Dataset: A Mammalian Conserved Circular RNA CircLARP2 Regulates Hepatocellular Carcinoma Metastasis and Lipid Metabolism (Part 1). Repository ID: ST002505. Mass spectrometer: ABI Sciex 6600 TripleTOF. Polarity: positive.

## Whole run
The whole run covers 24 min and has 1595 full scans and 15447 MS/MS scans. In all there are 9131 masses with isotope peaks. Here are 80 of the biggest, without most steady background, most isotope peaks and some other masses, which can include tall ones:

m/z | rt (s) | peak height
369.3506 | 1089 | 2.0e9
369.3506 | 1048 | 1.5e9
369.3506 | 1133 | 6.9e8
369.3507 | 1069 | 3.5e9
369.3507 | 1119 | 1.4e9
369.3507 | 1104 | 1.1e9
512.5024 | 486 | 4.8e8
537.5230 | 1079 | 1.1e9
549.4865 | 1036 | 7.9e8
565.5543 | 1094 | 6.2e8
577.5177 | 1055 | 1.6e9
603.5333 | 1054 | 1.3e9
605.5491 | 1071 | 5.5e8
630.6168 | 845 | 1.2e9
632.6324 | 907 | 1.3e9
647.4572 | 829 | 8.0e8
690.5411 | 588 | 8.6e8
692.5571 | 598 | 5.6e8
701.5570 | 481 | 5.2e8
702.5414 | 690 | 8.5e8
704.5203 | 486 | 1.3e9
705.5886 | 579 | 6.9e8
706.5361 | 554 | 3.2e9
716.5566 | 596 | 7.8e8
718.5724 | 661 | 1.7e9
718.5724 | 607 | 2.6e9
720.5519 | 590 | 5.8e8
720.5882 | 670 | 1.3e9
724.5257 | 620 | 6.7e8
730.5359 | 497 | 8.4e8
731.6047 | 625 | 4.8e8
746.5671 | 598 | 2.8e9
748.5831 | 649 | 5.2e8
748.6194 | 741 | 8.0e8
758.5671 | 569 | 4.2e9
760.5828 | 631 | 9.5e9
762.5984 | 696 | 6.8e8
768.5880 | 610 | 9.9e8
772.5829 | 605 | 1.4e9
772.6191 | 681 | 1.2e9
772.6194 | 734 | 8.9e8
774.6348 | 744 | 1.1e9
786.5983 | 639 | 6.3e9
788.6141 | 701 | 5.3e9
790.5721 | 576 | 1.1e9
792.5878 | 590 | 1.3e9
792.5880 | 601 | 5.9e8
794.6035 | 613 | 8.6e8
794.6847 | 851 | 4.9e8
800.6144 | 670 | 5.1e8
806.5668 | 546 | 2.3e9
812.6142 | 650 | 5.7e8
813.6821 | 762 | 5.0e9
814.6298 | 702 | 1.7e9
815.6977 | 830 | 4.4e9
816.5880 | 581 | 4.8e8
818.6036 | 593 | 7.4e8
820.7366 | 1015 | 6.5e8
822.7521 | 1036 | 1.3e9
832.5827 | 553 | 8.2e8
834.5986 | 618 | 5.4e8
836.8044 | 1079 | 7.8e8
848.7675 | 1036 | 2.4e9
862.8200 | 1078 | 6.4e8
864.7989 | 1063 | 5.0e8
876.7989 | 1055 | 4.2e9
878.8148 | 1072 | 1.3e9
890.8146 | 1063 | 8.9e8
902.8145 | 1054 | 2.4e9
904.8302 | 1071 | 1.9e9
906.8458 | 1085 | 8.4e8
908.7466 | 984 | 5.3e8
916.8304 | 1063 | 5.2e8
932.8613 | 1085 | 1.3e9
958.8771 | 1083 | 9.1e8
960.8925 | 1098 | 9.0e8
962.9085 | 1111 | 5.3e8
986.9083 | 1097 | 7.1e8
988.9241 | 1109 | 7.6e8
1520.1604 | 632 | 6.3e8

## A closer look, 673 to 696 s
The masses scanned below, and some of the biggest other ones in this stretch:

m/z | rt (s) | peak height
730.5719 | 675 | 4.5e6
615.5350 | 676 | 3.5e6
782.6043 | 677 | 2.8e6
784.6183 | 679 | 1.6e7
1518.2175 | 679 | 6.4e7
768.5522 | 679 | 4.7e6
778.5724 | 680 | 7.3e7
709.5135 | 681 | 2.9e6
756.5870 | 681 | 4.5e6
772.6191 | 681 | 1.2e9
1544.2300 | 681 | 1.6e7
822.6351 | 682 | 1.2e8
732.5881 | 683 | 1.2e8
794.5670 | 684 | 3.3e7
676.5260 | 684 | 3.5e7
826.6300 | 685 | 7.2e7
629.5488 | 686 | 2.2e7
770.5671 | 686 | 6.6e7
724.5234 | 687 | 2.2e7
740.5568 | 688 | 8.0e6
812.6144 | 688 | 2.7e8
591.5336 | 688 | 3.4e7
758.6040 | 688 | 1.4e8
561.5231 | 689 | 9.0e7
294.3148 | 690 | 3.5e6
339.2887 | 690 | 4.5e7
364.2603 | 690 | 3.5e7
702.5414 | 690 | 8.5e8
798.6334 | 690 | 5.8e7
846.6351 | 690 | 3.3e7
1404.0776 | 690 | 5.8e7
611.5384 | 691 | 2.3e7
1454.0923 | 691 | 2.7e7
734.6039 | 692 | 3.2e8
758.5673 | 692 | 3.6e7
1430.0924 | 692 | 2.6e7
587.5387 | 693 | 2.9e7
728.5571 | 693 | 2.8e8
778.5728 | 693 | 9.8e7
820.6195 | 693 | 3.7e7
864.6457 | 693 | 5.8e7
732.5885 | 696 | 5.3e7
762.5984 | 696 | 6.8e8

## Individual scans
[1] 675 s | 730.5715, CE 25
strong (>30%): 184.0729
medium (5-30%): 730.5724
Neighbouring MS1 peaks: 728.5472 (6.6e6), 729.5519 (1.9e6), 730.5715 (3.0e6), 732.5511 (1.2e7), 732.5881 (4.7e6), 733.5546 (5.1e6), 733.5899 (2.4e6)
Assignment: Best ion formula, uncertain: C41H81NO7P+.
Fragment ions: 184.0729: C5H15NO4P+ | 730.5724: C41H81NO7P+ (precursor)

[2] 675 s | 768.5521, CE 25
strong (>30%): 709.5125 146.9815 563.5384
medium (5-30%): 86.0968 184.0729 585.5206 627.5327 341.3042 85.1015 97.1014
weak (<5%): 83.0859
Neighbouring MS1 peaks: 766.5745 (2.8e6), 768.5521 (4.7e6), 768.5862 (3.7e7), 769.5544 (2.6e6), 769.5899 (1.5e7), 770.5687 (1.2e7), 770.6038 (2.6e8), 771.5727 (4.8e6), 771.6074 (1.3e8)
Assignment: Best ion formula, uncertain: C43H79NO8P+. The spectrum may be mixed.

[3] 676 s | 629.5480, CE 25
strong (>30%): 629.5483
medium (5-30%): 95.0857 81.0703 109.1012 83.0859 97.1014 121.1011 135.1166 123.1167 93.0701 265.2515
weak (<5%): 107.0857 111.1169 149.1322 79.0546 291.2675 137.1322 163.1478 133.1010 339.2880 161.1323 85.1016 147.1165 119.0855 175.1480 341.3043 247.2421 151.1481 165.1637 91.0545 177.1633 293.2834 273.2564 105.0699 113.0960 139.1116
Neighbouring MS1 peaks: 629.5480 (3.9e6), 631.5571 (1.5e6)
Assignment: Best ion formula, uncertain: C41H73O4+.
Fragment ions: 79.0546: C6H7+ | 81.0703: C6H9+ | 83.0859: C6H11+ | 85.1016: C6H13+ | 91.0545: C7H7+ | 93.0701: C7H9+ | 95.0857: C7H11+ | 97.1014: C7H13+ | 105.0699: C8H9+ | 107.0857: C8H11+ | 109.1012: C8H13+ | 111.1169: C8H15+ | 113.0960: C7H13O+ | 119.0855: C9H11+ | 121.1011: C9H13+ | 123.1167: C9H15+ | 133.1010: C10H13+ | 135.1166: C10H15+ | 137.1322: C10H17+ | 139.1116: C9H15O+ | 147.1165: C11H15+ | 149.1322: C11H17+ | 151.1481: C11H19+ | 161.1323: C12H17+ | 163.1478: C12H19+ | 165.1637: C12H21+ | 175.1480: C13H19+ | 177.1633: C13H21+ | 247.2421: C18H31+ | 291.2675: C20H35O+ | 293.2834: C20H37O+ | 341.3043: C21H41O3+ | 629.5483: C41H73O4+ (precursor)

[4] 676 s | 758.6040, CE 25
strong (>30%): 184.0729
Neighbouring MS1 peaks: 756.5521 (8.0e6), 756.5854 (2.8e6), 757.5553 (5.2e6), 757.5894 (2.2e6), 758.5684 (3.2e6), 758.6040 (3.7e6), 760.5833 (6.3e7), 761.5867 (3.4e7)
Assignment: Best ion formula, uncertain: C43H85NO7P+. Class: Glycerophospholipids.
Fragment ions: 184.0729: C5H15NO4P+

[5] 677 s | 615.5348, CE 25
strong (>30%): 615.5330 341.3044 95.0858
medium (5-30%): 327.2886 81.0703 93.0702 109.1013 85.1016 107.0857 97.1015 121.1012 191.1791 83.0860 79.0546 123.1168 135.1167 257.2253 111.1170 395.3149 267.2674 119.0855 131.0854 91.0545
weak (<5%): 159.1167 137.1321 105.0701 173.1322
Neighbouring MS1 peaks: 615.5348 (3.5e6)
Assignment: Best ion formula, uncertain: C40H71O4+. Class: Glycerolipids.
Fragment ions: 79.0546: C6H7+ | 81.0703: C6H9+ | 83.0860: C6H11+ | 85.1016: C6H13+ | 91.0545: C7H7+ | 93.0702: C7H9+ | 95.0858: C7H11+ | 97.1015: C7H13+ | 105.0701: C8H9+ | 107.0857: C8H11+ | 109.1013: C8H13+ | 111.1170: C8H15+ | 119.0855: C9H11+ | 121.1012: C9H13+ | 123.1168: C9H15+ | 131.0854: C10H11+ | 135.1167: C10H15+ | 137.1321: C10H17+ | 159.1167: C12H15+ | 173.1322: C13H17+ | 191.1791: C14H23+ | 327.2886: C20H39O3+ | 341.3044: C21H41O3+ | 395.3149: C24H43O4+ | 615.5330: C40H71O4+ (precursor)

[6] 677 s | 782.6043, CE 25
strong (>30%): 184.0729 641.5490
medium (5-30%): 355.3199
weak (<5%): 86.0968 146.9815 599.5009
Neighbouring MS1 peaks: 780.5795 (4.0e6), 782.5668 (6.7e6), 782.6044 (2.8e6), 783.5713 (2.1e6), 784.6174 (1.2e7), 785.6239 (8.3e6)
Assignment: Best ion formula, uncertain: C45H85NO7P+. The spectrum may be mixed.
Fragment ions: 86.0968: C5H12N+ | 184.0729: C5H15NO4P+ | 355.3199: C22H43O3+ | 641.5490: C42H73O4+

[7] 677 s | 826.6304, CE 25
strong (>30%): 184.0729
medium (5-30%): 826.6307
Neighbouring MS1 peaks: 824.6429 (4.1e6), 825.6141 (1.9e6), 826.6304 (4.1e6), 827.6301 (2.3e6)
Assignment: Best ion formula, uncertain: C47H89NO8P+.
Fragment ions: 184.0729: C5H15NO4P+ | 826.6307: C47H89NO8P+ (precursor)

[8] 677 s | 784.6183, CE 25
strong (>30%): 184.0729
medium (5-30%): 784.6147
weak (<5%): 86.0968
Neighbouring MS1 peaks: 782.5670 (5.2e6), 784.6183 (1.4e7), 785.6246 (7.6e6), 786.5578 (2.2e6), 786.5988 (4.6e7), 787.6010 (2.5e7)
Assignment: Best ion formula, uncertain: C45H87NO7P+. This scan alone may not settle the call.
Fragment ions: 86.0968: C5H12N+ | 184.0729: C5H15NO4P+ | 784.6147: C45H87NO7P+ (precursor)

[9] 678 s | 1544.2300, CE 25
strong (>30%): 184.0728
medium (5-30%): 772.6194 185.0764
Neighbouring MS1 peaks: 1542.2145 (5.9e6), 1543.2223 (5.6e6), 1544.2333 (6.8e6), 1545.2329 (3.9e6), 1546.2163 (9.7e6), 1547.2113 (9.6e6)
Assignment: [2M+H]+ of PC O-36:2, C44H86NO7P. This ion alone may not settle the call.
Fragment ions: 184.0728: C5H15NO4P+

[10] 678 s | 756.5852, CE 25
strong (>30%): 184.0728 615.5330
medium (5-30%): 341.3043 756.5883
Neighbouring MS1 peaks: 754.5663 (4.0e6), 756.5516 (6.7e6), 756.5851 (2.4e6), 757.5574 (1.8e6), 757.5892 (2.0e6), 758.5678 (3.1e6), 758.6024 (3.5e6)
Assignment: Best ion formula, uncertain: C43H83NO7P+. The spectrum may be mixed.
Fragment ions: 184.0728: C5H15NO4P+ | 341.3043: C21H41O3+ | 756.5883: C43H83NO7P+ (precursor)

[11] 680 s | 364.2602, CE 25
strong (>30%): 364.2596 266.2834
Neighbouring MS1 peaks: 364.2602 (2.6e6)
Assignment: Probably SPBP 18:0;O2, C18H40NO5P, as [M+H-H2O]+.
Fragment ions: 266.2834: C18H36N+ loss of H3PO4 | 364.2596: C18H39NO4P+ (precursor)

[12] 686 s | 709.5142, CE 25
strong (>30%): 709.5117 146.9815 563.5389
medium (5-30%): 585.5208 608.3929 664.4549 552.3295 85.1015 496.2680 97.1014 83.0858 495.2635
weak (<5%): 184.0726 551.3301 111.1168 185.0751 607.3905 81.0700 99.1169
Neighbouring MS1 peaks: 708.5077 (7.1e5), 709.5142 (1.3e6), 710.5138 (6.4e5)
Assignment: Fragments with one fitting formula: 111.1168 C8H15+, 97.1014 C7H13+, 85.1015 C6H13+, 83.0858 C6H11+.

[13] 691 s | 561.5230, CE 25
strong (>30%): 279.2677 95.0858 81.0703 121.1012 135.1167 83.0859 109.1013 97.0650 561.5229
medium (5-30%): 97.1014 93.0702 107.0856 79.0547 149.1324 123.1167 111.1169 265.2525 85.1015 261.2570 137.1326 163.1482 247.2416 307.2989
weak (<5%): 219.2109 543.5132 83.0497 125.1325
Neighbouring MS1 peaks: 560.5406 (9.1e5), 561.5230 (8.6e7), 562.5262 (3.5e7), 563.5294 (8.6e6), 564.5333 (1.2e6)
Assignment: Best ion formula, uncertain: C37H69O3+.
Fragment ions: 79.0547: C6H7+ | 81.0703: C6H9+ | 83.0497: C5H7O+ | 83.0859: C6H11+ | 85.1015: C6H13+ | 93.0702: C7H9+ | 95.0858: C7H11+ | 97.0650: C6H9O+ | 97.1014: C7H13+ | 107.0856: C8H11+ | 109.1013: C8H13+ | 111.1169: C8H15+ | 121.1012: C9H13+ | 123.1167: C9H15+ | 125.1325: C9H17+ | 135.1167: C10H15+ | 137.1326: C10H17+ | 149.1324: C11H17+ | 163.1482: C12H19+ | 219.2109: C16H27+ | 247.2416: C18H31+ | 261.2570: C19H33+ | 265.2525: C18H33O+ | 279.2677: C19H35O+ | 307.2989: C21H39O+ | 543.5132: C37H67O2+ loss of H2O | 561.5229: C37H69O3+ (precursor)

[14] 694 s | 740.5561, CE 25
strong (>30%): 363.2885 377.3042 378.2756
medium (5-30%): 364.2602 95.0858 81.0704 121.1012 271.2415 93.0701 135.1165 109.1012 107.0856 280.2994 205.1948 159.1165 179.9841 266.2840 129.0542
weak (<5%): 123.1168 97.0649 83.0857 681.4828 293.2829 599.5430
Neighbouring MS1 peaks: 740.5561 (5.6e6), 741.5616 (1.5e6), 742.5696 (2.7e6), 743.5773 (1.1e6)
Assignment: Ion formula C42H79NO7P+; adduct and structure open. Class: Glycerophospholipids.
Fragment ions: 81.0704: C6H9+ | 83.0857: C6H11+ | 93.0701: C7H9+ | 95.0858: C7H11+ | 97.0649: C6H9O+ | 107.0856: C8H11+ | 109.1012: C8H13+ | 121.1012: C9H13+ | 123.1168: C9H15+ | 129.0542: C6H9O3+ | 135.1165: C10H15+ | 159.1165: C12H15+ | 205.1948: C15H25+ | 266.2840: C18H36N+ | 271.2415: C20H31+ | 280.2994: C19H38N+ | 363.2885: C23H39O3+ | 364.2602: C18H39NO4P+ | 377.3042: C24H41O3+ | 378.2756: C23H38O4+•

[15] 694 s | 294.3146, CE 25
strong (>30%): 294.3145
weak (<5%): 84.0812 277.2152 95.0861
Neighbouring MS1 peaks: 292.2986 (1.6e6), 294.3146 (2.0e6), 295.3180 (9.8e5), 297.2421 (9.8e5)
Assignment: Ion formula C20H40N+; adduct and structure open.
Fragment ions: 84.0812: C5H10N+ | 95.0861: C7H11+ loss of C13H29N | 294.3145: C20H40N+ (precursor)
Ranked candidates for C20H39N [M+H]+: 2-[(Z)-2-methyltetradec-2-enyl]piperidine, CCCCCCCCCCCC=C(C)CC1CCCCN1 11% | other 89%

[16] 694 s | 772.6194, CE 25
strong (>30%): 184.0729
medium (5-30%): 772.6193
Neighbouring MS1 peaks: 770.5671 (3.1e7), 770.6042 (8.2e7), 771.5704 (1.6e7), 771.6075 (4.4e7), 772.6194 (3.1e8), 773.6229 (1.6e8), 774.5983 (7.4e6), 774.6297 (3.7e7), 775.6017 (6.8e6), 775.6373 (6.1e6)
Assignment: This mass peaks at the same time as that of scan 9, and together they fit one molecule, C44H86NO7P, as [2M+H]+ there and [M+H]+ here. [M+H]+ of PC O-36:2, C44H86NO7P.
Fragment ions: 184.0729: C5H15NO4P+ | 772.6193: C44H87NO7P+ (precursor)

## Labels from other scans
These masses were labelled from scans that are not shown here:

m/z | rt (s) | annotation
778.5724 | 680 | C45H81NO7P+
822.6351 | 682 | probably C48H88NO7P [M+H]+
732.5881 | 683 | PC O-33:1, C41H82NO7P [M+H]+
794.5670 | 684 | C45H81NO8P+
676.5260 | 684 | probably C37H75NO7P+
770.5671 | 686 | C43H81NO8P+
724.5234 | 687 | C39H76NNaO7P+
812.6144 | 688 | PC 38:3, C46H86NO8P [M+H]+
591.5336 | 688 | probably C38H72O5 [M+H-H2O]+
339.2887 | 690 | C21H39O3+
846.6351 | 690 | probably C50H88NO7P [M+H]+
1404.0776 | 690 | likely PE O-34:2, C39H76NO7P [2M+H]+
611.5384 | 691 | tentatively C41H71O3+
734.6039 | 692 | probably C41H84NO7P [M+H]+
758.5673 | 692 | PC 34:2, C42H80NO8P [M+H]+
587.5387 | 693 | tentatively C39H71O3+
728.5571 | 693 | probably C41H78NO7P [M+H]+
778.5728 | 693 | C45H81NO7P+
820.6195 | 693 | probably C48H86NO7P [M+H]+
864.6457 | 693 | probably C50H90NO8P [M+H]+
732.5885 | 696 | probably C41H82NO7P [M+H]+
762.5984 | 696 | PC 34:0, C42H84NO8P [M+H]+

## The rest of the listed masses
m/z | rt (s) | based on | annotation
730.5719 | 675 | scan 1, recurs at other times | tentatively C41H81NO7P+ (perhaps background, or a peak's tail)
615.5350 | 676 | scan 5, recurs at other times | tentatively C40H71O4+ (perhaps background, or a peak's tail)
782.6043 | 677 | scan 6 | tentatively C45H85NO7P+ (the spectrum may be mixed)
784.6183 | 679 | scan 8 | tentatively C45H87NO7P+
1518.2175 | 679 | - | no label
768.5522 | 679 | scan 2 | tentatively C43H79NO8P+ (the spectrum may be mixed)
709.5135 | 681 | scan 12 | no label
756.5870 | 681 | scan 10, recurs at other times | tentatively C43H83NO7P+ (the spectrum may be mixed) (perhaps background, or a peak's tail)
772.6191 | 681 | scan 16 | PC O-36:2, C44H86NO7P [M+H]+
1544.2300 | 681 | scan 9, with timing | probably [2M+H]+ of the molecule that gives 772.6191 (PC O-36:2)
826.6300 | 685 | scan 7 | tentatively C47H89NO8P+
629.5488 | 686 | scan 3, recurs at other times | tentatively C41H73O4+ (perhaps background, or a peak's tail)
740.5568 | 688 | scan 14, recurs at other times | C42H79NO7P+ (perhaps background, or a peak's tail)
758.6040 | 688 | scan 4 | tentatively C43H85NO7P+
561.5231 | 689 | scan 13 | tentatively C37H69O3+
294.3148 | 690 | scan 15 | C20H40N+
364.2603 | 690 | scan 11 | likely SPBP 18:0;O2, C18H40NO5P [M+H-H2O]+
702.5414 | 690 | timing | probably [M+H]+ of the molecule that gives 1404.0776 (likely PE O-34:2)
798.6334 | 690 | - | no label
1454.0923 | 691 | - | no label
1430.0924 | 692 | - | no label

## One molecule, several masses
- At 681 s, 2 masses probably come from one molecule, PC O-36:2 (C44H86NO7P): 772.6191 [M+H]+ and 1544.2300 [2M+H]+.
- At 690 s, 2 masses probably come from one molecule, likely PE O-34:2 (C39H76NO7P): 1404.0776 [2M+H]+ and 702.5414 [M+H]+.